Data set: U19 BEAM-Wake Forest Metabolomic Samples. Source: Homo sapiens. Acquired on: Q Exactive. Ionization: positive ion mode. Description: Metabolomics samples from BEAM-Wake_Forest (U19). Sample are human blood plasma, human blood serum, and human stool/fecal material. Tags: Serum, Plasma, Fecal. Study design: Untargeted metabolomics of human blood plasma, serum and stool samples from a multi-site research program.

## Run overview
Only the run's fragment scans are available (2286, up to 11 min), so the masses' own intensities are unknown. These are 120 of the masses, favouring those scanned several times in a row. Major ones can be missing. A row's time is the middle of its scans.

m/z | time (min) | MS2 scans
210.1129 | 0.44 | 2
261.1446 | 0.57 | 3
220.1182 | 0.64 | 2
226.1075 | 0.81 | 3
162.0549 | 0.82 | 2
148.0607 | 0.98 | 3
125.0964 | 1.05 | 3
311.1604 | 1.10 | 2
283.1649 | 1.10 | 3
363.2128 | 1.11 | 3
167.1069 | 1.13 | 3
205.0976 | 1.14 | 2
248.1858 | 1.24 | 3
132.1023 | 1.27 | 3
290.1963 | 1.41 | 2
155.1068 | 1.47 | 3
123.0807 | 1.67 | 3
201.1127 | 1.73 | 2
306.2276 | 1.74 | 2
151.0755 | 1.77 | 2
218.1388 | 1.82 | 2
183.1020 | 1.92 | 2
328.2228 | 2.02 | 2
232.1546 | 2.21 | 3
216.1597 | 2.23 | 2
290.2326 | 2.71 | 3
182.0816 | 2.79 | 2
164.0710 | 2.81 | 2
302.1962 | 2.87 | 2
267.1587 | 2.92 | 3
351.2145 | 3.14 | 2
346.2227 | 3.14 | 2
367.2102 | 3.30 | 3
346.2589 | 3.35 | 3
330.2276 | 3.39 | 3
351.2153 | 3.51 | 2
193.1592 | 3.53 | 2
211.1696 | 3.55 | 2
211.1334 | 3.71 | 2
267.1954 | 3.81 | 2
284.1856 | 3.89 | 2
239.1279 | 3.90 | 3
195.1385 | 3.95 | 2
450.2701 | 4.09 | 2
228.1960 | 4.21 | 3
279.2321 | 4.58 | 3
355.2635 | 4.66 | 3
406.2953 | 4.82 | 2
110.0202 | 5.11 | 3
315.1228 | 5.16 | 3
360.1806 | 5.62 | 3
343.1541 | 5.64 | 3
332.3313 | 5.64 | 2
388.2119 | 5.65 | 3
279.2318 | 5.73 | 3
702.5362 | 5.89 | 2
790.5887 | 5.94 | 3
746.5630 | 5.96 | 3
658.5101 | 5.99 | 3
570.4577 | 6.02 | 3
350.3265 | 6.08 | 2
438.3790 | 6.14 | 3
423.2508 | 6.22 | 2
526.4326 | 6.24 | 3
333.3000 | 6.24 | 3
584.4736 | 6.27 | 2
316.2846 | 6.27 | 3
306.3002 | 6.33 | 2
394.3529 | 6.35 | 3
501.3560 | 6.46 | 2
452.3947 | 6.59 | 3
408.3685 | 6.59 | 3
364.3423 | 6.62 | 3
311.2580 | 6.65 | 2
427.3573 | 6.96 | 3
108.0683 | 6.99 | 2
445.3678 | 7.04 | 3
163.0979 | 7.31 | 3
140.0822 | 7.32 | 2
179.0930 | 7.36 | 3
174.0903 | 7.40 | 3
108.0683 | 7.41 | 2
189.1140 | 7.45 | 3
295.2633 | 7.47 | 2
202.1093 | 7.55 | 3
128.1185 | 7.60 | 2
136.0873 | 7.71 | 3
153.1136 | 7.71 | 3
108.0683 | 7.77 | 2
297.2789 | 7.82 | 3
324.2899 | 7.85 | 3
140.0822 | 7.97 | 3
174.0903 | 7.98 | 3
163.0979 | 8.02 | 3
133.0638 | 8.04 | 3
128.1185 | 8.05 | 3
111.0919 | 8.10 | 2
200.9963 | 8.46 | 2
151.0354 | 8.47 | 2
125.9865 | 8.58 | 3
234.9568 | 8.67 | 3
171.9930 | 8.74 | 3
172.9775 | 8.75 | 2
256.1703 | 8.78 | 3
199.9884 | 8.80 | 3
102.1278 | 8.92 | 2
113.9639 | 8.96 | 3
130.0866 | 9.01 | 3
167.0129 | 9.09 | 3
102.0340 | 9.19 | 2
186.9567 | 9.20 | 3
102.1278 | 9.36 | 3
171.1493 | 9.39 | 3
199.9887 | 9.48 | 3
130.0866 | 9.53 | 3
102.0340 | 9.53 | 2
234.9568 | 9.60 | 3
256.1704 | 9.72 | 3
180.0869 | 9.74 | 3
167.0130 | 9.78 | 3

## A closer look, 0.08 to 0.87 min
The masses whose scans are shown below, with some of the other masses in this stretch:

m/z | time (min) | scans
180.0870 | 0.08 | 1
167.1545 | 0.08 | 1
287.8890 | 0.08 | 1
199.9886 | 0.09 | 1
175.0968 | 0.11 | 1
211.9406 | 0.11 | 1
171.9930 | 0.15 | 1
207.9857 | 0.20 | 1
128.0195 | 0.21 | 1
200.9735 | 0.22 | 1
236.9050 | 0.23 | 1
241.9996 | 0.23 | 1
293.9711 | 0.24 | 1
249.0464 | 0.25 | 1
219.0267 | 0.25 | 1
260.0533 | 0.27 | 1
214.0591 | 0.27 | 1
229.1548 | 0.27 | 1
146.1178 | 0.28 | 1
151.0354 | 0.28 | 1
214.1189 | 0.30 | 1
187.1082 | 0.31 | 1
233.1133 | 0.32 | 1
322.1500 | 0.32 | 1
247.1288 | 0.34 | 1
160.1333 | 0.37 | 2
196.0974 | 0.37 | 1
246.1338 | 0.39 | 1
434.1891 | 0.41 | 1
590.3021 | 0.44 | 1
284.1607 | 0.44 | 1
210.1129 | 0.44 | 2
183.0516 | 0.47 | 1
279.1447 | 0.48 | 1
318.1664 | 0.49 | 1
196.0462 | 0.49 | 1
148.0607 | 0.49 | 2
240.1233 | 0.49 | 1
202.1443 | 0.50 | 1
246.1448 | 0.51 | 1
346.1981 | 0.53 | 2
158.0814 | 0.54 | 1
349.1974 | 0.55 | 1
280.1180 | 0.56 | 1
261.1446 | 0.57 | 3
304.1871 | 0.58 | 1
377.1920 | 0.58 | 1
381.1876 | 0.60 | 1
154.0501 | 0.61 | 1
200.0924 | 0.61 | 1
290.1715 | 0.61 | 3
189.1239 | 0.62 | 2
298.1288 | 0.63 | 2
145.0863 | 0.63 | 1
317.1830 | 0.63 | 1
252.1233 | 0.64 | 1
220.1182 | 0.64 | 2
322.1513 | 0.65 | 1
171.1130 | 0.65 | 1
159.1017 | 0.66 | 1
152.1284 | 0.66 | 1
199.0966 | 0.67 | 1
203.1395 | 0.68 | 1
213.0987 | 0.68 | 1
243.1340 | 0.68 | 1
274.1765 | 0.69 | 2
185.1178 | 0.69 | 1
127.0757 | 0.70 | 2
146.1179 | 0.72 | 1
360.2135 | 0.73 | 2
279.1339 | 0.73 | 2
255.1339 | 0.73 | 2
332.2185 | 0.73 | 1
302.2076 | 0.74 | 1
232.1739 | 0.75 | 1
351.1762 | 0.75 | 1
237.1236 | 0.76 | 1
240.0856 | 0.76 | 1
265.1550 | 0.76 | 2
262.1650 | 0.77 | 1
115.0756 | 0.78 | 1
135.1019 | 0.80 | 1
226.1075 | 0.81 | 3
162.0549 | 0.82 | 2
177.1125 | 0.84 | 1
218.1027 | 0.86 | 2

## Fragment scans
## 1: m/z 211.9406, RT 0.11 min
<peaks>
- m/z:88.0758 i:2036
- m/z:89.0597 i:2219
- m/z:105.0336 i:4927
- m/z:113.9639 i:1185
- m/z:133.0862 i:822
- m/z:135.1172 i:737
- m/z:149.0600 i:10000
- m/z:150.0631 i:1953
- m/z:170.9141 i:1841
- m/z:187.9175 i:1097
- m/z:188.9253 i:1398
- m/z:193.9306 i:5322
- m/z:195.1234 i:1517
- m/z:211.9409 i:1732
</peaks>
Likely inorganic or metal-containing ion. This scan alone may not settle the call. Estimated probability 0.78.

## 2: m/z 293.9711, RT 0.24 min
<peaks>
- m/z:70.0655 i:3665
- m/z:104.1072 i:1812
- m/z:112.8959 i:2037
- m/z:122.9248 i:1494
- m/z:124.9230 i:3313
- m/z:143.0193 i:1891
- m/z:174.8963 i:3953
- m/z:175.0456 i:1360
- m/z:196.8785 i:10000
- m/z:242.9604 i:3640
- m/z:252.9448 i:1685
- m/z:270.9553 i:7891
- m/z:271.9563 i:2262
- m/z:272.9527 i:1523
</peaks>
Low-mass fragments fit 70.0655 C4H8N+.

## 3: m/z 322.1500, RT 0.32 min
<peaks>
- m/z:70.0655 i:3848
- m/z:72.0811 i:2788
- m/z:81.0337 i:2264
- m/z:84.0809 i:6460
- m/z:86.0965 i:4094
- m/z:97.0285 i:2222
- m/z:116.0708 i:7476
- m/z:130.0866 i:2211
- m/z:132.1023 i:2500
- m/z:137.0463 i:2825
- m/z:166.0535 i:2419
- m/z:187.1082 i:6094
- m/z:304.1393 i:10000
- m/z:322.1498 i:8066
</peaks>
Ion C13H24NO8+, likely [M+H]+ of C13H23NO8; structure open. This scan alone may not settle the call. Estimated probability 0.88.
Annotated peaks:
70.0655 = C4H8N+
72.0811 = C4H10N+
81.0337 = C5H5O+
84.0809 = C5H10N+
86.0965 = C5H12N+
97.0285 = C5H5O2+
116.0708 = C5H10NO2+
130.0866 = C6H12NO2+
132.1023 = C6H14NO2+
304.1393 = C13H22NO7+ (H2O lost)
322.1498 = precursor

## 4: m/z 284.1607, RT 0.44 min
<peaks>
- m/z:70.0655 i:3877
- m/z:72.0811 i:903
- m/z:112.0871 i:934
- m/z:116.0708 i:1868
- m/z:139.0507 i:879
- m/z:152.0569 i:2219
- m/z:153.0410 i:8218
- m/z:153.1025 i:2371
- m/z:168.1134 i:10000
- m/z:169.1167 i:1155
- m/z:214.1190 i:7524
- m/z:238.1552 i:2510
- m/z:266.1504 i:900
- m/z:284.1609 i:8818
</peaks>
Ion C13H22N3O4+, likely [M+H]+ of C13H21N3O4; structure open. Estimated probability 0.80.
Annotated peaks:
70.0655 = C4H8N+
72.0811 = C4H10N+
112.0871 = C5H10N3+
116.0708 = C5H10NO2+
139.0507 = C6H7N2O2+
153.1025 = C8H13N2O+
168.1134 = C8H14N3O+
214.1190 = C9H16N3O3+ (C4H6O lost)
238.1552 = C12H20N3O2+ (CH2O2 lost)
266.1504 = C13H20N3O3+ (H2O lost)
284.1609 = precursor

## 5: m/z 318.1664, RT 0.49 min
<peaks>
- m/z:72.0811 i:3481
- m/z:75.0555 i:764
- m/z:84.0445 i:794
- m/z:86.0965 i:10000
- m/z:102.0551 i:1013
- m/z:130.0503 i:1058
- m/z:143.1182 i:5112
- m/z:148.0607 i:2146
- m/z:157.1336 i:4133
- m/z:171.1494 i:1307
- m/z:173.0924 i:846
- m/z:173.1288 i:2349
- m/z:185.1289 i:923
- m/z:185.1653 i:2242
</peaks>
Ion C13H24N3O6+, likely [M+H]+ of C13H23N3O6; structure open. Estimated probability 0.99. Class: Polypeptides.
Annotated peaks:
72.0811 = C4H10N+
75.0555 = C2H7N2O+
84.0445 = C4H6NO+
86.0965 = C5H12N+
102.0551 = C4H8NO2+
130.0503 = C5H8NO3+
143.1182 = C7H15N2O+
148.0607 = C5H10NO4+
157.1336 = C8H17N2O+
171.1494 = C9H19N2O+
173.0924 = C7H13N2O3+
173.1288 = C8H17N2O2+
185.1289 = C9H17N2O2+
185.1653 = C10H21N2O+

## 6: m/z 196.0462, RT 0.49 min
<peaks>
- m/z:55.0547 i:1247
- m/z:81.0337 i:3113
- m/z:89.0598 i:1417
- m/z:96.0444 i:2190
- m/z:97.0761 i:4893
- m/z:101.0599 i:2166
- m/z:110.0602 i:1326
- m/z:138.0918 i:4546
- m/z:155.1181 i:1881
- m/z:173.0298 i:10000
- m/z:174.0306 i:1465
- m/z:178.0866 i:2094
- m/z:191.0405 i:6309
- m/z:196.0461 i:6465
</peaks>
Ion formula probably C6H14NO2S2+. This scan alone may not settle the call. Some main peaks are unassigned, so the spectrum may be mixed.

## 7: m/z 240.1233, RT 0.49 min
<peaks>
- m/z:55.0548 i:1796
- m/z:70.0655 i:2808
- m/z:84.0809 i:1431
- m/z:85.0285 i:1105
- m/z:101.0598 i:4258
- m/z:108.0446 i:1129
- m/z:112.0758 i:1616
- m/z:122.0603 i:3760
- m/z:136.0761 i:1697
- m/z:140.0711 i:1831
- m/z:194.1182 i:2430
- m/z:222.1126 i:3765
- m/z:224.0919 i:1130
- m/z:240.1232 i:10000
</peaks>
Ion C12H18NO4+, likely [M+H]+ of C12H17NO4; structure open. Estimated probability 0.72.
Annotated peaks:
55.0548 = C4H7+
70.0655 = C4H8N+
84.0809 = C5H10N+
85.0285 = C4H5O2+
101.0598 = C5H9O2+
108.0446 = C6H6NO+
112.0758 = C6H10NO+
122.0603 = C7H8NO+
136.0761 = C8H10NO+
140.0711 = C7H10NO2+
194.1182 = C11H16NO2+ (CH2O2 lost)
222.1126 = C12H16NO3+ (H2O lost)
224.0919 = C11H14NO4+ (CH4 lost)
240.1232 = precursor

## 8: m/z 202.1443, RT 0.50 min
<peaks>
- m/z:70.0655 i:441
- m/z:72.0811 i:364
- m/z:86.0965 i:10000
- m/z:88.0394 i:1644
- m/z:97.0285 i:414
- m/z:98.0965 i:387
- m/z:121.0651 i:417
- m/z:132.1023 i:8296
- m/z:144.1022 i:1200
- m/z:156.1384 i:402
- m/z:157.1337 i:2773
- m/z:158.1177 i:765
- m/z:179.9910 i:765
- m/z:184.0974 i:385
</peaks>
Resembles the [M+H]+ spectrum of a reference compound (CCC(=O)NC(CC(C)C)C(=O)O, m/z 188.1281); the precursor differs by +CH2. 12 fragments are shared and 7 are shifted. That gives C10H19NO3 ([M+H]+). The scaffold is a hypothesis.
Annotated peaks:
86.0965 = C5H12N+
88.0394 = C3H6NO2+
98.0965 = C6H12N+
132.1023 = C6H14NO2+ (C4H6O lost)
144.1022 = C7H14NO2+ (C3H6O lost)
156.1384 = C9H18NO+ (CH2O2 lost)
158.1177 = C8H16NO2+ (C2H4O lost)

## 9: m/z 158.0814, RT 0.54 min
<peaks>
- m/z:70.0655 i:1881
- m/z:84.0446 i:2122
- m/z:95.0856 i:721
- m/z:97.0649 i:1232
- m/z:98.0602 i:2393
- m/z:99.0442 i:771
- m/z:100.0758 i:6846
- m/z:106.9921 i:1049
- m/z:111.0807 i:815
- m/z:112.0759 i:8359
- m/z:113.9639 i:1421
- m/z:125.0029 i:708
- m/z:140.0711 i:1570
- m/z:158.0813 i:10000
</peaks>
Ion C7H12NO3+, likely [M+H]+ of C7H11NO3; structure open. Estimated probability 0.83.
Chance of each structure for C7H11NO3 [M+H]+:
1-ethyl-5-oxopyrrolidine-2-carboxylic acid, CCN1C(=O)CCC1C(=O)O (0.16)
N-acetylproline, CC(=O)N1CCCC1C(=O)O (0.03)
not listed (0.81)
Annotated peaks:
70.0655 = C4H8N+ (C3H4O3 lost)
84.0446 = C4H6NO+ (C3H6O2 lost)
97.0649 = C6H9O+ (CH3NO2 lost)
98.0602 = C5H8NO+ (C2H4O2 lost)
99.0442 = C5H7O2+ (C2H5NO lost)
100.0758 = C5H10NO+ (C2H2O2 lost)
112.0759 = C6H10NO+ (CH2O2 lost)
140.0711 = C7H10NO2+ (H2O lost)
158.0813 = precursor

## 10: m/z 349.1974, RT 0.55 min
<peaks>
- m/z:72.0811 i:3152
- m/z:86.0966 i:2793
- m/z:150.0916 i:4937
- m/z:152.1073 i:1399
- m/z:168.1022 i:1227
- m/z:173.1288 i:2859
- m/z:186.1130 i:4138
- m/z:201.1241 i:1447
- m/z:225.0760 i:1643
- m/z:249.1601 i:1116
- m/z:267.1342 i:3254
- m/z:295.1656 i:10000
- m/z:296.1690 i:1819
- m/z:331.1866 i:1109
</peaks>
Ion C15H29N2O7+, likely [M+H]+ of C15H28N2O7; structure open. Estimated probability 0.91. Class: Carboxylic acids and derivatives.
Annotated peaks:
72.0811 = C4H10N+
86.0966 = C5H12N+
150.0916 = C9H12NO+
152.1073 = C9H14NO+
168.1022 = C9H14NO2+
173.1288 = C8H17N2O2+
186.1130 = C9H16NO3+
201.1241 = C9H17N2O3+
249.1601 = C14H21N2O2+
267.1342 = C13H19N2O4+
295.1656 = C15H23N2O4+ (3 H2O lost)
331.1866 = C15H27N2O6+ (H2O lost)

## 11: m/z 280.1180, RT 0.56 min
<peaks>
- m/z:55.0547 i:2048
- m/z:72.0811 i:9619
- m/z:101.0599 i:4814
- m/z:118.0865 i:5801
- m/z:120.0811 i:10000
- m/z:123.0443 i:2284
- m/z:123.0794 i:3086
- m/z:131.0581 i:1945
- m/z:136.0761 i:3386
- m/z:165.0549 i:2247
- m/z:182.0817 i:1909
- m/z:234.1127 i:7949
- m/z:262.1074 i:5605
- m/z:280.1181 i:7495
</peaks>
Ion formula C14H18NO5+; adduct and structure open. Estimated probability 0.99. Class: Carboxylic acids and derivatives.
Annotated peaks:
55.0547 = C4H7+
72.0811 = C4H10N+
101.0599 = C5H9O2+
118.0865 = C5H12NO2+
120.0811 = C8H10N+
123.0443 = C7H7O2+
136.0761 = C8H10NO+
165.0549 = C9H9O3+
182.0817 = C9H12NO3+ (C5H6O2 lost)
234.1127 = C13H16NO3+ (CH2O2 lost)
262.1074 = C14H16NO4+ (H2O lost)
280.1181 = precursor

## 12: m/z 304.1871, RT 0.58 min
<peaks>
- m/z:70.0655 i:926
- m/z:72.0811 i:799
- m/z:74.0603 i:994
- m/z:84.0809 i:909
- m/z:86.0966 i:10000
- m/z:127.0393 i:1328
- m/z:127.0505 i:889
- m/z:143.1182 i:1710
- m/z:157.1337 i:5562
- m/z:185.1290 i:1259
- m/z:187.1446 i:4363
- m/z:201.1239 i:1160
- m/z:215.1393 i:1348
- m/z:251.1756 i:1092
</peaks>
Ion C13H26N3O5+, likely [M+H]+ of C13H25N3O5; structure open. Estimated probability 0.97. Class: Polypeptides.
Chance of each structure for C13H25N3O5 [M+H]+:
Ile-Ala-Thr, CCC(C)C(N)C(=O)NC(C)C(=O)NC(C(=O)O)C(C)O (0.24)
Leu-Ala-Thr, CC(C)CC(N)C(=O)NC(C)C(=O)NC(C(=O)O)C(C)O (0.06)
not listed (0.70)
Annotated peaks:
70.0655 = C4H8N+
72.0811 = C4H10N+
74.0603 = C3H8NO+
84.0809 = C5H10N+
86.0966 = C5H12N+
127.0393 = C6H7O3+
127.0505 = C5H7N2O2+
143.1182 = C7H15N2O+
157.1337 = C8H17N2O+
185.1290 = C9H17N2O2+
187.1446 = C9H19N2O2+
201.1239 = C9H17N2O3+
215.1393 = C10H19N2O3+ (C3H7NO2 lost)

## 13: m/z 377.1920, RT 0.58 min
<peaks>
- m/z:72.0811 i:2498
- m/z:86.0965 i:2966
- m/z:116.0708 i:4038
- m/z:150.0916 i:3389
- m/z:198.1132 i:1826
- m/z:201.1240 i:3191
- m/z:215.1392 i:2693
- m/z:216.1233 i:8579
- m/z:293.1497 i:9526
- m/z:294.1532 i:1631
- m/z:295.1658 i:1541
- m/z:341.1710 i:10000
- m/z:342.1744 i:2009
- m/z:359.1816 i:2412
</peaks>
Ion C16H29N2O8+, likely [M+H]+ of C16H28N2O8; structure open. Estimated probability 0.94. Class: Carboxylic acids and derivatives.
Annotated peaks:
72.0811 = C4H10N+
86.0965 = C5H12N+
116.0708 = C5H10NO2+
150.0916 = C9H12NO+
198.1132 = C10H16NO3+
201.1240 = C9H17N2O3+
215.1392 = C10H19N2O3+
216.1233 = C10H18NO4+
293.1497 = C15H21N2O4+
295.1658 = C15H23N2O4+
341.1710 = C16H25N2O6+ (2 H2O lost)
359.1816 = C16H27N2O7+ (H2O lost)

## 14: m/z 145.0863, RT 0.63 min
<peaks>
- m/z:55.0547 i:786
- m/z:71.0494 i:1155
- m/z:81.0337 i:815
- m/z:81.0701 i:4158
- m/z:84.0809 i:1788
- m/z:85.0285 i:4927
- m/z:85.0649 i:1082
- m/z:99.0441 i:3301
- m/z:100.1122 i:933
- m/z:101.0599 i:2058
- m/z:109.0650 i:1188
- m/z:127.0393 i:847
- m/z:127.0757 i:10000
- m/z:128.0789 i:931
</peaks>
Level 4: C7H12O3 | [M+H]+.
Annotated peaks:
55.0547 = C4H7+ (C3H6O3 lost)
71.0494 = C4H7O+ (C3H6O2 lost)
81.0337 = C5H5O+
81.0701 = C6H9+ (CH2O2 + H2O lost)
85.0285 = C4H5O2+ (C3H8O lost)
85.0649 = C5H9O+ (C2H4O2 lost)
99.0441 = C5H7O2+ (C2H6O lost)
101.0599 = C5H9O2+ (C2H4O lost)
109.0650 = C7H9O+ (2 H2O lost)
127.0757 = C7H11O2+ (H2O lost)

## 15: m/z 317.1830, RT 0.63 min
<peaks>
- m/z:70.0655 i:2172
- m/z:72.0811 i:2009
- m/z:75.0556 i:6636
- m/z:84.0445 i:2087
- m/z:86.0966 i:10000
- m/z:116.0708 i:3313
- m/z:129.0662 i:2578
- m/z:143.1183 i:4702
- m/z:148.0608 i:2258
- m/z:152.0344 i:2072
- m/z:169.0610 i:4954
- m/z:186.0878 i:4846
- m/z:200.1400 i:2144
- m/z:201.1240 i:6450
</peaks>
Ion C13H25N4O5+, likely [M+H]+ of C13H24N4O5; structure open. Estimated probability 0.98. Class: Carboxylic acids and derivatives.
Annotated peaks:
70.0655 = C4H8N+
72.0811 = C4H10N+
75.0556 = C2H7N2O+
84.0445 = C4H6NO+
86.0966 = C5H12N+
116.0708 = C5H10NO2+
129.0662 = C5H9N2O2+
143.1183 = C7H15N2O+
148.0608 = C5H10NO4+
152.0344 = C7H6NO3+
169.0610 = C7H9N2O3+
186.0878 = C7H12N3O3+
200.1400 = C9H18N3O2+
201.1240 = C9H17N2O3+

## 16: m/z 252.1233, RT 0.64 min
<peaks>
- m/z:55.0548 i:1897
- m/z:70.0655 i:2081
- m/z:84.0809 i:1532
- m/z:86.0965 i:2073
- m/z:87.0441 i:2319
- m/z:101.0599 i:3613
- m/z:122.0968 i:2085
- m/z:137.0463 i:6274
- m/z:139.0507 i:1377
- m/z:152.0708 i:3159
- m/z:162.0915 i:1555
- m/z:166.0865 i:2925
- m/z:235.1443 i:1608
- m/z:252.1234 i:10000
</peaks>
Ion C13H18NO4+, likely [M+H]+ of C13H17NO4; structure open. Estimated probability 0.71.
Annotated peaks:
55.0548 = C4H7+
70.0655 = C4H8N+
84.0809 = C5H10N+
86.0965 = C5H12N+
87.0441 = C4H7O2+
101.0599 = C5H9O2+
122.0968 = C8H12N+
152.0708 = C8H10NO2+
162.0915 = C10H12NO+ (C3H6O3 lost)
166.0865 = C9H12NO2+ (C4H6O2 lost)
252.1234 = precursor

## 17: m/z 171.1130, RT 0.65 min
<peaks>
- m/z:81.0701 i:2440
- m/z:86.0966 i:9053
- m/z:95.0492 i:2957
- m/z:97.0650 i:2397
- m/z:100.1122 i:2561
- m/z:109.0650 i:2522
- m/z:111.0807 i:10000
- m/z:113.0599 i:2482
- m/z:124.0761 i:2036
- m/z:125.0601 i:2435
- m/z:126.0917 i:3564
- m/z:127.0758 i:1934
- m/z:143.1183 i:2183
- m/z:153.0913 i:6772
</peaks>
Ion C8H15N2O2+, likely [M+H]+ of C8H14N2O2; structure open. Estimated probability 0.84.
Chance of each structure for C8H14N2O2 [M+H]+:
2-methyl-5-propan-2-yl-2,5-dihydropyrazine-3,6-diol, CC1N=C(O)C(C(C)C)N=C1O (0.05)
3-(2-methylpropyl)piperazine-2,5-dione, CC(C)CC1NC(=O)CNC1=O (0.04)
5,5-diethyl-1,3-diazinane-4,6-dione, CCC1(CC)C(=O)NCNC1=O (0.03)
not listed (0.88)
Annotated peaks:
81.0701 = C6H9+ (C2H6N2O2 lost)
86.0966 = C5H12N+ (C3H3NO2 lost)
95.0492 = C6H7O+ (C2H8N2O lost)
97.0650 = C6H9O+ (C2H6N2O lost)
100.1122 = C6H14N+ (C2HNO2 lost)
109.0650 = C7H9O+ (CH6N2O lost)
111.0807 = C7H11O+ (CH4N2O lost)
113.0599 = C6H9O2+ (C2H6N2 lost)
124.0761 = C7H10NO+ (CH5NO lost)
125.0601 = C7H9O2+ (CH6N2 lost)
126.0917 = C7H12NO+ (CH3NO lost)
127.0758 = C7H11O2+ (CH4N2 lost)
143.1183 = C7H15N2O+ (CO lost)

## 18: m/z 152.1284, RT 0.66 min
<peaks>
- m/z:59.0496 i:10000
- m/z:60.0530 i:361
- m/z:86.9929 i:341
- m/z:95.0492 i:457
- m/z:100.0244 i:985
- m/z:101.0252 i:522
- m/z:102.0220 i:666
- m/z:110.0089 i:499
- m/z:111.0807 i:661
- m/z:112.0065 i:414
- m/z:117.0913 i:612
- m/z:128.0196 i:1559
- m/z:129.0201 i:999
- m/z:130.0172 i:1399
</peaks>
Ion C6H18NO3+, likely [M+NH4]+ of C6H14O3; structure open. Estimated probability 0.95. Class: Organooxygen compounds.
Chance of each structure for C6H14O3 [M+NH4]+:
poly(propylene glycol) macromolecule, CC(O)COC(C)CO (0.11)
1,1'-oxydi-2-propanol, CC(O)COCC(C)O (0.07)
not listed (0.82)
Annotated peaks:
59.0496 = C3H7O+
117.0913 = C6H13O2+ (H2O + NH3 lost)

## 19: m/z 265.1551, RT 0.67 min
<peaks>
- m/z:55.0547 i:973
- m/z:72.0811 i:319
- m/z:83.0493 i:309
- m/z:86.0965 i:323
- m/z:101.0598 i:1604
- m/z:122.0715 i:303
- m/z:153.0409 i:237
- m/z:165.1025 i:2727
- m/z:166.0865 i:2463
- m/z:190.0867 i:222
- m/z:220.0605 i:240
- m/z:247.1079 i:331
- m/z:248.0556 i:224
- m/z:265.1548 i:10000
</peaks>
Ion formula C14H21N2O3+; adduct and structure open. Estimated probability 0.99.
Annotated peaks:
55.0547 = C4H7+
72.0811 = C4H10N+
83.0493 = C5H7O+
86.0965 = C5H12N+
101.0598 = C5H9O2+
165.1025 = C9H13N2O+
166.0865 = C9H12NO2+ (C5H9NO lost)
190.0867 = C11H12NO2+ (C3H9NO lost)
265.1548 = precursor

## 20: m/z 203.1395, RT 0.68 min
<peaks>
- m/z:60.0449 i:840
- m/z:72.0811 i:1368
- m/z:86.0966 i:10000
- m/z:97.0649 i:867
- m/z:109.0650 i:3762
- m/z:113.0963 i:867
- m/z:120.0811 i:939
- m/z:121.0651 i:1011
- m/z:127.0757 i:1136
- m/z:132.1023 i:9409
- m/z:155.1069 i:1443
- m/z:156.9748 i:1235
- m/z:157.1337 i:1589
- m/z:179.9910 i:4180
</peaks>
Ion C9H19N2O3+, likely [M+H]+ of C9H18N2O3; structure open. Estimated probability 1.00.
Chance of each structure for C9H18N2O3 [M+H]+:
Ala-Leu, CC(C)CC(NC(=O)C(C)N)C(=O)O (0.46)
Ala-Ile, CCC(C)C(NC(=O)C(C)N)C(=O)O (0.10)
not listed (0.44)
Annotated peaks:
60.0449 = C2H6NO+
72.0811 = C4H10N+
86.0966 = C5H12N+
97.0649 = C6H9O+
109.0650 = C7H9O+
113.0963 = C7H13O+ (C2H6N2O2 lost)
120.0811 = C8H10N+
121.0651 = C8H9O+
127.0757 = C7H11O2+ (C2H8N2O lost)
132.1023 = C6H14NO2+ (C3H5NO lost)
157.1337 = C8H17N2O+ (CH2O2 lost)

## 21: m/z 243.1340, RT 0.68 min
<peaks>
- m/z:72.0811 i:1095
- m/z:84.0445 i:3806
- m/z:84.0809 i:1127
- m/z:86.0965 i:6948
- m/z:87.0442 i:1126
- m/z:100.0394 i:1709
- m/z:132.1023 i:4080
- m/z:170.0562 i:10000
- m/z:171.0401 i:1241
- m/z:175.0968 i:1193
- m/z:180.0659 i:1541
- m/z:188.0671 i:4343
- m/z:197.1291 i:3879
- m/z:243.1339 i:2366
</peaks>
Ion C11H19N2O4+, likely [M+H]+ of C11H18N2O4; structure open. This scan alone may not settle the call. Estimated probability 0.82.
Annotated peaks:
72.0811 = C4H10N+
84.0445 = C4H6NO+
84.0809 = C5H10N+
86.0965 = C5H12N+
87.0442 = C4H7O2+
100.0394 = C4H6NO2+
132.1023 = C6H14NO2+
171.0401 = C6H7N2O4+ (C5H12 lost)
175.0968 = C8H15O4+ (C3H4N2 lost)
180.0659 = C9H10NO3+
197.1291 = C10H17N2O2+ (CH2O2 lost)
243.1339 = precursor

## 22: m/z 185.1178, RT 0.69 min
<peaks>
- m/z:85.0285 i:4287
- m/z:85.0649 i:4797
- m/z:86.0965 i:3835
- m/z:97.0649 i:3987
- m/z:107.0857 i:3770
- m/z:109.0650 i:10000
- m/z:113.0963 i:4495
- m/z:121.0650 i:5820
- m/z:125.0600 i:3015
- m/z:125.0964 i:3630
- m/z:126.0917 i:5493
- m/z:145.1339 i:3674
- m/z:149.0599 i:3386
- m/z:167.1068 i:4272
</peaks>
Mass differences fit H2O to 167.1068, C2H4O2 to 125.0964. Low-mass fragments fit 126.0917 C7H12NO+, 125.0964 C8H13O+, 125.0600 C7H9O2+, 113.0963 C7H13O+, 109.0650 C7H9O+, 107.0857 C8H11+, 97.0649 C6H9O+, 85.0649 C5H9O+, 85.0285 C4H5O2+.

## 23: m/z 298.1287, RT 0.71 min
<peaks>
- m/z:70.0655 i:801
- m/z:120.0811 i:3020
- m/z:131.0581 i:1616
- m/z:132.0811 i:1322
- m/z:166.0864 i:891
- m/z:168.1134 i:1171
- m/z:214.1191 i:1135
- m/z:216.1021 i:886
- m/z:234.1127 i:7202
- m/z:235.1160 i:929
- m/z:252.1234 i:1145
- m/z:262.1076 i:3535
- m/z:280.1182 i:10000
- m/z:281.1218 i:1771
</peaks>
Ion C14H20NO6+, likely [M+H]+ of C14H19NO6; structure open. Estimated probability 0.94. Class: Carboxylic acids and derivatives.
Chance of each structure for C14H19NO6 [M+H]+:
O=C(O)C(Cc1ccccc1)NCC1(O)OCC(O)C1O (0.24)
O=C(O)C(Cc1ccccc1)NCC(=O)C(O)C(O)CO (0.19)
not listed (0.57)
Annotated peaks:
70.0655 = C4H8N+
120.0811 = C8H10N+
132.0811 = C9H10N+
166.0864 = C9H12NO2+
216.1021 = C13H14NO2+
234.1127 = C13H16NO3+ (CH2O2 + H2O lost)
252.1234 = C13H18NO4+ (CH2O2 lost)
262.1076 = C14H16NO4+ (2 H2O lost)
280.1182 = C14H18NO5+ (H2O lost)

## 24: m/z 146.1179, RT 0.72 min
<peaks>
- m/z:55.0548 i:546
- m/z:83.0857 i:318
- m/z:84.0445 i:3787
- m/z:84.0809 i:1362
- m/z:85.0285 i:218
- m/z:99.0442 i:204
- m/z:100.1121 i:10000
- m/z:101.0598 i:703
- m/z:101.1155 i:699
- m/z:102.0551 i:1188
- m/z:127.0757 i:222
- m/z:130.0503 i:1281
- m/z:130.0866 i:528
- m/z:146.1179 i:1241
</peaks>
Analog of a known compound (CC(O)CNC(C)C(=O)O); mass difference -1.9793, +CH2 -O. (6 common, 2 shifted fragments) That gives C7H15NO2 ([M+H]+). The link is tentative.
Annotated peaks:
84.0445 = C4H6NO+
84.0809 = C5H10N+ (C2H6O2 lost)
100.1121 = C6H14N+ (CH2O2 lost)
102.0551 = C4H8NO2+ (C3H8 lost)
130.0866 = C6H12NO2+ (CH4 lost)
146.1179 = precursor

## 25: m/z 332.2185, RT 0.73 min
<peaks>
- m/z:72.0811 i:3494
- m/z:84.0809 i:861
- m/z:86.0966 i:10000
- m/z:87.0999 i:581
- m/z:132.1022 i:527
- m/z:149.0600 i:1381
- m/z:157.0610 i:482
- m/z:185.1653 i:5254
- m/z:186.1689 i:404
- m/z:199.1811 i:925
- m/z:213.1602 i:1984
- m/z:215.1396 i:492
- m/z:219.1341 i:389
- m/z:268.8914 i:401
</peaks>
Ion C15H30N3O5+, likely [M+H]+ of C15H29N3O5; structure open. Estimated probability 0.98.
Chance of each structure for C15H29N3O5 [M+H]+:
Leu-Val-Thr, CC(C)CC(N)C(=O)NC(C(=O)NC(C(=O)O)C(C)O)C(C)C (0.09)
Ile-Val-Thr, CCC(C)C(N)C(=O)NC(C(=O)NC(C(=O)O)C(C)O)C(C)C (0.03)
not listed (0.88)
Annotated peaks:
72.0811 = C4H10N+
84.0809 = C5H10N+
86.0966 = C5H12N+
132.1022 = C6H14NO2+
149.0600 = C9H9O2+
157.0610 = C6H9N2O3+
185.1653 = C10H21N2O+
199.1811 = C11H23N2O+
213.1602 = C11H21N2O2+
215.1396 = C10H19N2O3+

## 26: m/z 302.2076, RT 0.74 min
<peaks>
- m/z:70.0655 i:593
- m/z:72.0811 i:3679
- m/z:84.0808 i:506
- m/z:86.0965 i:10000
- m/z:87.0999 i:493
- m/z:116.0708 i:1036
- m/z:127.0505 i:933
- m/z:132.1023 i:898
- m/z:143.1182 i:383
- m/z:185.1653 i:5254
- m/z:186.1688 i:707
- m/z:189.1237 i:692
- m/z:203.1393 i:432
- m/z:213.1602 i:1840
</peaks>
Ion C14H28N3O4+, likely [M+H]+ of C14H27N3O4; structure open. Estimated probability 0.98. Class: Polypeptides.
Chance of each structure for C14H27N3O4 [M+H]+:
Ile-Val-Ala, CCC(C)C(N)C(=O)NC(C(=O)NC(C)C(=O)O)C(C)C (0.06)
Val-Ile-Ala, CCC(C)C(NC(=O)C(N)C(C)C)C(=O)NC(C)C(=O)O (0.04)
not listed (0.90)
Annotated peaks:
70.0655 = C4H8N+
72.0811 = C4H10N+
84.0808 = C5H10N+
86.0965 = C5H12N+
116.0708 = C5H10NO2+
127.0505 = C5H7N2O2+
132.1023 = C6H14NO2+
185.1653 = C10H21N2O+
189.1237 = C8H17N2O3+
203.1393 = C9H19N2O3+ (C5H9NO lost)
213.1602 = C11H21N2O2+ (C3H7NO2 lost)

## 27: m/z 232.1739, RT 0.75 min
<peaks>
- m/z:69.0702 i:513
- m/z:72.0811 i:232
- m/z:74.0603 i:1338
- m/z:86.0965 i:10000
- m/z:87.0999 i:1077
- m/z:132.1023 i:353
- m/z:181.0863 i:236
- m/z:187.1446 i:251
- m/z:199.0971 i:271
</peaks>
[M+H]+ of C11H22N2O3; a weak lead is H-Ile-Val-OH, CCC(C)C(N)C(=O)NC(C(=O)O)C(C)C or something close to it. Estimated probability 0.54. Class: Carboxylic acids and derivatives. What was isolated is the M+1 isotope of that ion.

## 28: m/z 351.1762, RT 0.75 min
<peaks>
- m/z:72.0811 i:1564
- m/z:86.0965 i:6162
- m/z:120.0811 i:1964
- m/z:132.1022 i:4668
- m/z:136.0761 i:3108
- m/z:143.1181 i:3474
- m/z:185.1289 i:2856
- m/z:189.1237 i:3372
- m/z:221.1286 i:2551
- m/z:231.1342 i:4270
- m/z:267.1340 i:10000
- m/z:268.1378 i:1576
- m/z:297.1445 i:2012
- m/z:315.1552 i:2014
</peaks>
Ion formula probably C14H27N2O8+. Estimated probability 0.74.
Annotated peaks:
72.0811 = C4H10N+
86.0965 = C5H12N+
120.0811 = C8H10N+
132.1022 = C6H14NO2+
136.0761 = C8H10NO+
143.1181 = C7H15N2O+
185.1289 = C9H17N2O2+
189.1237 = C8H17N2O3+
221.1286 = C12H17N2O2+
231.1342 = C10H19N2O4+
267.1340 = C13H19N2O4+
297.1445 = C14H21N2O5+ (3 H2O lost)
315.1552 = C14H23N2O6+ (2 H2O lost)

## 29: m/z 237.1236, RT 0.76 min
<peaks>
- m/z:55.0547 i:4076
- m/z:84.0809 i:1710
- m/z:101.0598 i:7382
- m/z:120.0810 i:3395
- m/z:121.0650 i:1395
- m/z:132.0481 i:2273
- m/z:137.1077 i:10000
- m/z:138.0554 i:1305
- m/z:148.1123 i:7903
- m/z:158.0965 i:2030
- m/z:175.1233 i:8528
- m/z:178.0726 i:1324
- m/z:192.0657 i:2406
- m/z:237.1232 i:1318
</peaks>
Ion formula C12H17N2O3+; adduct and structure open. Estimated probability 0.98.
Annotated peaks:
55.0547 = C4H7+
84.0809 = C5H10N+
101.0598 = C5H9O2+
120.0810 = C8H10N+
121.0650 = C8H9O+
137.1077 = C8H13N2+
138.0554 = C7H8NO2+ (C5H9NO lost)
148.1123 = C10H14N+ (C2H3NO3 lost)
158.0965 = C11H12N+ (CH5NO3 lost)
175.1233 = C11H15N2+ (CH2O3 lost)
192.0657 = C10H10NO3+ (C2H7N lost)
237.1232 = precursor

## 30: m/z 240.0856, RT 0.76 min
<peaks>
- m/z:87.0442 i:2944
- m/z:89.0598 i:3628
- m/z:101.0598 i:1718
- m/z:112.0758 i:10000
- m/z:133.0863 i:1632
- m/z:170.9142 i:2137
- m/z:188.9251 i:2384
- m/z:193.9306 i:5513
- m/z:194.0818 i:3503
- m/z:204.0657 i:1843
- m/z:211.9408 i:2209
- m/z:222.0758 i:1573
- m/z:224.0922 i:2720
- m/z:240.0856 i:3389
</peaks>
Mass differences fit H2O to 222.0758, 2 H2O to 204.0657. Low-mass fragments fit 133.0863 C6H13O3+, 112.0758 C6H10NO+, 101.0598 C5H9O2+, 89.0598 C4H9O2+, 87.0442 C4H7O2+.

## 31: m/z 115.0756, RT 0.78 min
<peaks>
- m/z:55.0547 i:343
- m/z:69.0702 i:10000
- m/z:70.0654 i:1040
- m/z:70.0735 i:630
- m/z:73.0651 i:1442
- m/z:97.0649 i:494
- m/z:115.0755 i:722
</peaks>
[M+H]+, C6H10O2, O1C(=O)CCC1CC, Gamma-Caprolactone [level 2]. Compound class: Organoheterocyclic compounds / Lactones.
Annotated peaks:
55.0547 = C4H7+ (C2H4O2 lost)
69.0702 = C5H9+ (CH2O2 lost)
73.0651 = C4H9O+ (C2H2O lost)
97.0649 = C6H9O+ (H2O lost)
115.0755 = precursor

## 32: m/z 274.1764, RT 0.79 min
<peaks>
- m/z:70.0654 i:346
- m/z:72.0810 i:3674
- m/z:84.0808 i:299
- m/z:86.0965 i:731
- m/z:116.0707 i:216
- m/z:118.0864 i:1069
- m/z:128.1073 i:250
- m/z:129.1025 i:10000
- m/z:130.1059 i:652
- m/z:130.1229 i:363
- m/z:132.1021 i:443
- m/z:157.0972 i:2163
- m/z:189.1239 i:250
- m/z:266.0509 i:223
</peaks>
Ion C12H24N3O4+, likely [M+H]+ of C12H23N3O4; structure open. Estimated probability 0.97.
Chance of each structure for C12H23N3O4 [M+H]+:
Gly-Val-Val, CC(C)C(NC(=O)C(NC(=O)CN)C(C)C)C(=O)O (0.45)
Val-Gly-Val, CC(C)C(N)C(=O)NCC(=O)NC(C(=O)O)C(C)C (0.05)
not listed (0.50)
Annotated peaks:
72.0810 = C4H10N+
86.0965 = C5H12N+
118.0864 = C5H12NO2+
129.1025 = C6H13N2O+
132.1021 = C6H14NO2+
157.0972 = C7H13N2O2+

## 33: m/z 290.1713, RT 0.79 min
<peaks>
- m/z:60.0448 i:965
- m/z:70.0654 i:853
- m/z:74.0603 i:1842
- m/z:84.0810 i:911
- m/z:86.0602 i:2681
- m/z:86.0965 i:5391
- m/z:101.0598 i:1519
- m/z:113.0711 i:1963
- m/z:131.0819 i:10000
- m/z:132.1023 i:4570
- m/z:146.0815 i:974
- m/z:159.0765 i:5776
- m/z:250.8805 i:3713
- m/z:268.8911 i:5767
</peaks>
Ion C12H24N3O5+, likely [M+H]+ of C12H23N3O5; structure open. Estimated probability 0.96.
Annotated peaks:
60.0448 = C2H6NO+
70.0654 = C4H8N+
74.0603 = C3H8NO+
84.0810 = C5H10N+
86.0602 = C4H8NO+
86.0965 = C5H12N+
101.0598 = C5H9O2+
113.0711 = C5H9N2O+
131.0819 = C5H11N2O2+
132.1023 = C6H14NO2+
146.0815 = C6H12NO3+
159.0765 = C6H11N2O3+

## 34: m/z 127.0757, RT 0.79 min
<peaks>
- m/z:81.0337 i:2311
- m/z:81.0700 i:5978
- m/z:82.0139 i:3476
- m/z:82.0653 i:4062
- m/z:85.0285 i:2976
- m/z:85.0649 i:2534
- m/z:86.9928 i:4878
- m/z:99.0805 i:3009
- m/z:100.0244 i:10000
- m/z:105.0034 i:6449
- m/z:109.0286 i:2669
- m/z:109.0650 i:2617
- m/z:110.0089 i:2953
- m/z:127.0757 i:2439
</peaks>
Appears at about the same time as scan 14, and together they fit one molecule, C7H12O3, as [M+H]+ there and [M+H-H2O]+ here. The ion is then C7H11O2+.

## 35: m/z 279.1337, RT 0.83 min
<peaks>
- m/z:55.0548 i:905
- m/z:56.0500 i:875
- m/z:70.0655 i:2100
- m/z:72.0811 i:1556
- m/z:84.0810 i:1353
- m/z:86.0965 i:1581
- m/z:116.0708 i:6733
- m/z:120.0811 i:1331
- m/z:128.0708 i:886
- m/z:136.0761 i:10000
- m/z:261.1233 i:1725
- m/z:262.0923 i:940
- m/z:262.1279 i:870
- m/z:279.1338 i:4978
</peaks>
Ion C14H19N2O4+, likely [M+H]+ of C14H18N2O4; structure open. Estimated probability 0.93. Class: Carboxylic acids and derivatives.
Annotated peaks:
55.0548 = C4H7+
56.0500 = C3H6N+
70.0655 = C4H8N+
72.0811 = C4H10N+
84.0810 = C5H10N+
86.0965 = C5H12N+
116.0708 = C5H10NO2+
120.0811 = C8H10N+
128.0708 = C6H10NO2+
136.0761 = C8H10NO+
261.1233 = C14H17N2O3+ (H2O lost)
279.1338 = precursor

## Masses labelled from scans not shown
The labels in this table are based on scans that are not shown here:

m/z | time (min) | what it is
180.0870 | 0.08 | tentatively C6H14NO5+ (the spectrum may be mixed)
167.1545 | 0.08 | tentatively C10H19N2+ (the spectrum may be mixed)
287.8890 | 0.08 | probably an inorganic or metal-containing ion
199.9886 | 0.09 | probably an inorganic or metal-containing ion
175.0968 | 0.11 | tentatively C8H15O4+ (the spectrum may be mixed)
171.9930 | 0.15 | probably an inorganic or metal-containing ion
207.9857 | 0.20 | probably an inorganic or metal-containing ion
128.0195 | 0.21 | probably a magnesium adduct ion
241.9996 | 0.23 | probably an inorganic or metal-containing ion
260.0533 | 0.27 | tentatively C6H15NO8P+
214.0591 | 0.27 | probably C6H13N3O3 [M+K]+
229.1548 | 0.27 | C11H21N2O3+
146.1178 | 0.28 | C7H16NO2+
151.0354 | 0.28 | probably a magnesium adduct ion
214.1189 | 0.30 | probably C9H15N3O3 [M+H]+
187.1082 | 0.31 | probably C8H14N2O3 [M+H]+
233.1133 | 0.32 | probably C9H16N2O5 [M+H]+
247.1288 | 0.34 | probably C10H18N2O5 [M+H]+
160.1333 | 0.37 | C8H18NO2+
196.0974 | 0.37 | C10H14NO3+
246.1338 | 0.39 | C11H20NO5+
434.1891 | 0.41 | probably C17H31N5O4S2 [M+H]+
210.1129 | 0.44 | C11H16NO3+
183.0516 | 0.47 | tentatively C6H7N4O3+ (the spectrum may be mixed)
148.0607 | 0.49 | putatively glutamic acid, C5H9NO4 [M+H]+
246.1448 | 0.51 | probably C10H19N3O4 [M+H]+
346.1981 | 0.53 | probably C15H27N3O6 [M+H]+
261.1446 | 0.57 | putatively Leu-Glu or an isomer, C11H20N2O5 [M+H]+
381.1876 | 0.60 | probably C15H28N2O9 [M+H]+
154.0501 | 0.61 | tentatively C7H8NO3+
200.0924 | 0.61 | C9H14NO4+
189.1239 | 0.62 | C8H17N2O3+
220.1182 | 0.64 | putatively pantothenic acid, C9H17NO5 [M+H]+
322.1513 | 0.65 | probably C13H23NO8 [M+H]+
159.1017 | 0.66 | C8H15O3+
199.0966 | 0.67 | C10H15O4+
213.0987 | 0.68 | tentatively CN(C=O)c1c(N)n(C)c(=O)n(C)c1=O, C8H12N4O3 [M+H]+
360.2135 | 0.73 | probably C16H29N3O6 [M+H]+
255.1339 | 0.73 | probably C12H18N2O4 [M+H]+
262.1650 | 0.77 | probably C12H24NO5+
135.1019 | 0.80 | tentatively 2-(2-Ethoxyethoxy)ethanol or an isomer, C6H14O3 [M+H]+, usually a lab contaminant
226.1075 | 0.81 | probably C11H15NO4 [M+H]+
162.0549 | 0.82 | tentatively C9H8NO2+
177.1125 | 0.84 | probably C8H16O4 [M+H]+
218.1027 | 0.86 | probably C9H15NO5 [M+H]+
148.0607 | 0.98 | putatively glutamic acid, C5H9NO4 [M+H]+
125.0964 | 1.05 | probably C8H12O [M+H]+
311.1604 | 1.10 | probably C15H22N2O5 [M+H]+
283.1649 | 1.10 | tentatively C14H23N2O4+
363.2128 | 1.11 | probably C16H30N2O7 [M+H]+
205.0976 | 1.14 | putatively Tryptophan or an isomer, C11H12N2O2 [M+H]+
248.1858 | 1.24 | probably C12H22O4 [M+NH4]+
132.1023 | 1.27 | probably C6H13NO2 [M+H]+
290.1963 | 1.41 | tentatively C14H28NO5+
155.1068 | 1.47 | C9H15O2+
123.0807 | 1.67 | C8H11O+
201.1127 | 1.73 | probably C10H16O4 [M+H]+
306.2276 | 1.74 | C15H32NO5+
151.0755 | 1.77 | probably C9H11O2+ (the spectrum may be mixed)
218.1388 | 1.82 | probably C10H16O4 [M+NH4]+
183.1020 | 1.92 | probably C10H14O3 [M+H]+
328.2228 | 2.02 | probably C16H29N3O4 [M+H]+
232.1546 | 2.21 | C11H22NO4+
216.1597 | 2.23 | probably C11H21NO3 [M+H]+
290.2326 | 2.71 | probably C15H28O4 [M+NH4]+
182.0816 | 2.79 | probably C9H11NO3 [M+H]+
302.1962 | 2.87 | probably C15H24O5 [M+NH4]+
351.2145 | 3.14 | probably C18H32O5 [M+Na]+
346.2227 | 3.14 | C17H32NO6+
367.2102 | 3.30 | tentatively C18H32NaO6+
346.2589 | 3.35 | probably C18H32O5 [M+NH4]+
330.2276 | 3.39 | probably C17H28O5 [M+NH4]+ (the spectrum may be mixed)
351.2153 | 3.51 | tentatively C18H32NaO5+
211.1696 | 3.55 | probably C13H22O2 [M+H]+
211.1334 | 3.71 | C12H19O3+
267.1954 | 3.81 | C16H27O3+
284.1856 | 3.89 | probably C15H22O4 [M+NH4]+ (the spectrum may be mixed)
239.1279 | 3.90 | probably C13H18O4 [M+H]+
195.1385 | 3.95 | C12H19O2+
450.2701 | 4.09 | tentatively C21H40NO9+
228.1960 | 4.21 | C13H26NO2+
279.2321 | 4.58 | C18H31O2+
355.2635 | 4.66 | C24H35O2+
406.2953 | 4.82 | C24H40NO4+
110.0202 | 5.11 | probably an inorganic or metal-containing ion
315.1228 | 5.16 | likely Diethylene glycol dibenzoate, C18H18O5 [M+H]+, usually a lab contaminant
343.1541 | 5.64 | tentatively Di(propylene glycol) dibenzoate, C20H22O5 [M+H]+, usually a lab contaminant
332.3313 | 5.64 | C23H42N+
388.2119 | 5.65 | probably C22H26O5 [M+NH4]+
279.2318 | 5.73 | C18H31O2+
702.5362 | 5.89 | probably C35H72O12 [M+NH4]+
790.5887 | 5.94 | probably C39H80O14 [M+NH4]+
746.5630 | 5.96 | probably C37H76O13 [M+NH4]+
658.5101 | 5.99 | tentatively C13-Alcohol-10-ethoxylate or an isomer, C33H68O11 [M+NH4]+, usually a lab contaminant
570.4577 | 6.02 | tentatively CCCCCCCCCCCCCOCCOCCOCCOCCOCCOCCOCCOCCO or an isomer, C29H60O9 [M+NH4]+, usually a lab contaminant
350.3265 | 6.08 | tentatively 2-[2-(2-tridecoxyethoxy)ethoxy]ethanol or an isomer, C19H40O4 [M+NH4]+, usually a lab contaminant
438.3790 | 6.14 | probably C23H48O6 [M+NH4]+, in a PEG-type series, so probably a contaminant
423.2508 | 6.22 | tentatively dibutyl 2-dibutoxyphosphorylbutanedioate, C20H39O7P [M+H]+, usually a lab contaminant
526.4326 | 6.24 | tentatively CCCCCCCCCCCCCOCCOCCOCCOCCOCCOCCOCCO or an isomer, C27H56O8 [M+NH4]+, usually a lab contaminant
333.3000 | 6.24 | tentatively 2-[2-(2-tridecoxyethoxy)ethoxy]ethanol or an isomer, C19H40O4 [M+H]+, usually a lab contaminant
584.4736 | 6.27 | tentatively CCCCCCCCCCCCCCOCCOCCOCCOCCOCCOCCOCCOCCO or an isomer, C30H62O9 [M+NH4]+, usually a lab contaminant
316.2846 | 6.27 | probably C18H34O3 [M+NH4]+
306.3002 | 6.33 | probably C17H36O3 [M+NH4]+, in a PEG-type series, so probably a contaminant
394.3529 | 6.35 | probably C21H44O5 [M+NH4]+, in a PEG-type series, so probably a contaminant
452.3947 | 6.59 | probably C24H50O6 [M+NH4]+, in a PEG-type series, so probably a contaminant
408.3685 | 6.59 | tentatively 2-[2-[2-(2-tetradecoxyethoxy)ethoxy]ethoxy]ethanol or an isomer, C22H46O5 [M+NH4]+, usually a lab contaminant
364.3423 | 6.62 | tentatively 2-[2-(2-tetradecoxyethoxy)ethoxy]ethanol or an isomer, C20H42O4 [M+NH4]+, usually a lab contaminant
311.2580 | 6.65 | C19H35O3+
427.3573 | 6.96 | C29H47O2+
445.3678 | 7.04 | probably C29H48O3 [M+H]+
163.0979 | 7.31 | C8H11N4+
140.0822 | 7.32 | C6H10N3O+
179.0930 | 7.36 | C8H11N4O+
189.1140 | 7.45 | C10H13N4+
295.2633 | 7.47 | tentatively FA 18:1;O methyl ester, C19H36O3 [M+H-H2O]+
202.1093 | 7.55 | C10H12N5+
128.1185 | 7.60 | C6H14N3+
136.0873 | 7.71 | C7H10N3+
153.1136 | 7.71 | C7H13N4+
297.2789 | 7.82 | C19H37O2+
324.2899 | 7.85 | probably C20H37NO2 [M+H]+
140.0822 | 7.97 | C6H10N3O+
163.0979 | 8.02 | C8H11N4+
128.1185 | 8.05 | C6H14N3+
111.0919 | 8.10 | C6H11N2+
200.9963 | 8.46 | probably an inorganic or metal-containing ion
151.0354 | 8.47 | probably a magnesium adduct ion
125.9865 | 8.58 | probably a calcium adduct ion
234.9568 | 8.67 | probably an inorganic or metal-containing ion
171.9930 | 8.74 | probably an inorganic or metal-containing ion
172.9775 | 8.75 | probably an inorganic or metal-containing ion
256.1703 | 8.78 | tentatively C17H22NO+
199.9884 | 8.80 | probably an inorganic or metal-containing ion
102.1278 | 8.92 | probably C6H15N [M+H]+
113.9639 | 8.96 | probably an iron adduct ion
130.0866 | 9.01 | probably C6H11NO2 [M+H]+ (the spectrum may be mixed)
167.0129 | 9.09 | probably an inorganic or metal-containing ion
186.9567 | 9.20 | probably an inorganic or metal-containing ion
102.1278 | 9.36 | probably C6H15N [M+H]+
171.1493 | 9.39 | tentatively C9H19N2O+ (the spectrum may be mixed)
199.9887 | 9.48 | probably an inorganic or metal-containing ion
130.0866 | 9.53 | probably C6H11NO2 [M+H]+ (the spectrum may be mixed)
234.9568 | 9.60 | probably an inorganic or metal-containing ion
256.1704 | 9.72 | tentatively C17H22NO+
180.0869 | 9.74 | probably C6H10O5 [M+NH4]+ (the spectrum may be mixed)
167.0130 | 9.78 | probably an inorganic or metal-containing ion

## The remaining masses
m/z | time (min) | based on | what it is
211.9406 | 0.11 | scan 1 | probably an inorganic or metal-containing ion
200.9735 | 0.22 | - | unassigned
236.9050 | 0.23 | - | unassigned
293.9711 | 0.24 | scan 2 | unassigned
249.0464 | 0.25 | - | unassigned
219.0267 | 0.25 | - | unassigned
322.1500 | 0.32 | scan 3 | probably C13H23NO8 [M+H]+
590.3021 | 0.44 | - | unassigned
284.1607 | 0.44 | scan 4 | probably C13H21N3O4 [M+H]+
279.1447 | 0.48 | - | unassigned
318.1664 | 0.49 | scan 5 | probably C13H23N3O6 [M+H]+
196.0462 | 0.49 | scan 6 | tentatively C6H14NO2S2+ (the spectrum may be mixed)
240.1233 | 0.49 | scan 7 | probably C12H17NO4 [M+H]+
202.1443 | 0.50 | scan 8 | probably C10H19NO3 [M+H]+
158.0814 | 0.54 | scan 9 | probably C7H11NO3 [M+H]+
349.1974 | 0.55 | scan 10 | probably C15H28N2O7 [M+H]+
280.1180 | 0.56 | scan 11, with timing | probably [M+H-H2O]+ of the molecule that gives 298.1288 (C14H19NO6)
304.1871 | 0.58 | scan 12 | probably C13H25N3O5 [M+H]+
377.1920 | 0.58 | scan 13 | probably C16H28N2O8 [M+H]+
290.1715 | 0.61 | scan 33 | probably C12H23N3O5 [M+H]+
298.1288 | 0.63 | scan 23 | probably C14H19NO6 [M+H]+
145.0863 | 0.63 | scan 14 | probably C7H12O3 [M+H]+
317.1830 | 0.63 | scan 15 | probably C13H24N4O5 [M+H]+
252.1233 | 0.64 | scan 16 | probably C13H17NO4 [M+H]+
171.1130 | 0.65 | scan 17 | probably C8H14N2O2 [M+H]+
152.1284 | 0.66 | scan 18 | probably C6H14O3 [M+NH4]+
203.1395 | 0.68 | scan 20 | probably C9H18N2O3 [M+H]+
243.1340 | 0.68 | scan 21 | probably C11H18N2O4 [M+H]+
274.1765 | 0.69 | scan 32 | probably C12H23N3O4 [M+H]+
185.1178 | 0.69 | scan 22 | unassigned
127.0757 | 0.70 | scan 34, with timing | probably [M+H-H2O]+ of the molecule that gives 145.0863 (C7H12O3)
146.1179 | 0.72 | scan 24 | probably C7H15NO2 [M+H]+
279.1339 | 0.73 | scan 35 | probably C14H18N2O4 [M+H]+
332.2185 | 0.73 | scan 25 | probably C15H29N3O5 [M+H]+
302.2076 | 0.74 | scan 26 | probably C14H27N3O4 [M+H]+
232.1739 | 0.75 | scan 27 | perhaps an isotope peak of C11H23N2O3+
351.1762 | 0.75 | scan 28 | tentatively C14H27N2O8+
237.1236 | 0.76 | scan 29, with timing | probably [M+H-H2O]+ of the molecule that gives 255.1339 (C12H18N2O4)
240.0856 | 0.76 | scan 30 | unassigned
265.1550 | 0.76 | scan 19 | C14H21N2O3+
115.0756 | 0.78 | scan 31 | putatively Gamma-Caprolactone, C6H10O2 [M+H]+
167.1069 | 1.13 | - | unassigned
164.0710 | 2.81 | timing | probably [M+H-H2O]+ of the molecule that gives 182.0816 (C9H11NO3)
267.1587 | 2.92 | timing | probably [M+H-H2O]+ of the molecule that gives 302.1962 (C15H24O5)
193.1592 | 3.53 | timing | probably [M+H-H2O]+ of the molecule that gives 211.1696 (C13H22O2)
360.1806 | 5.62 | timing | probably [M+NH4]+ of the molecule that gives 343.1541 (tentatively Di(propylene glycol) dibenzoate), usually a lab contaminant
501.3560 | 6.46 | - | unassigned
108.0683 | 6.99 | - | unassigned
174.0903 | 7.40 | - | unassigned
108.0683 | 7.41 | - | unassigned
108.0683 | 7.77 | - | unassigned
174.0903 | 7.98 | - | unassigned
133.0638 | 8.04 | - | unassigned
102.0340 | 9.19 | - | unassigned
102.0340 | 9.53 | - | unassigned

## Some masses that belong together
- At 0.63 min, 2 masses probably come from one molecule, C14H19NO6: 298.1288 [M+H]+ and 280.1180 [M+H-H2O]+.
- At 0.63 min, 2 masses probably come from one molecule, C7H12O3: 145.0863 [M+H]+ and 127.0757 [M+H-H2O]+.
- At 0.73 min, 2 masses probably come from one molecule, C12H18N2O4: 255.1339 [M+H]+ and 237.1236 [M+H-H2O]+.
- At 2.79 min, 2 masses probably come from one molecule, C9H11NO3: 182.0816 [M+H]+ and 164.0710 [M+H-H2O]+.
- At 2.87 min, 2 masses probably come from one molecule, C15H24O5: 302.1962 [M+NH4]+ and 267.1587 [M+H-H2O]+.
- At 3.55 min, 2 masses probably come from one molecule, C13H22O2: 211.1696 [M+H]+ and 193.1592 [M+H-H2O]+.
- At 5.64 min, 2 masses probably come from one molecule, tentatively Di(propylene glycol) dibenzoate (C20H22O5), usually a lab contaminant: 343.1541 [M+H]+ and 360.1806 [M+NH4]+.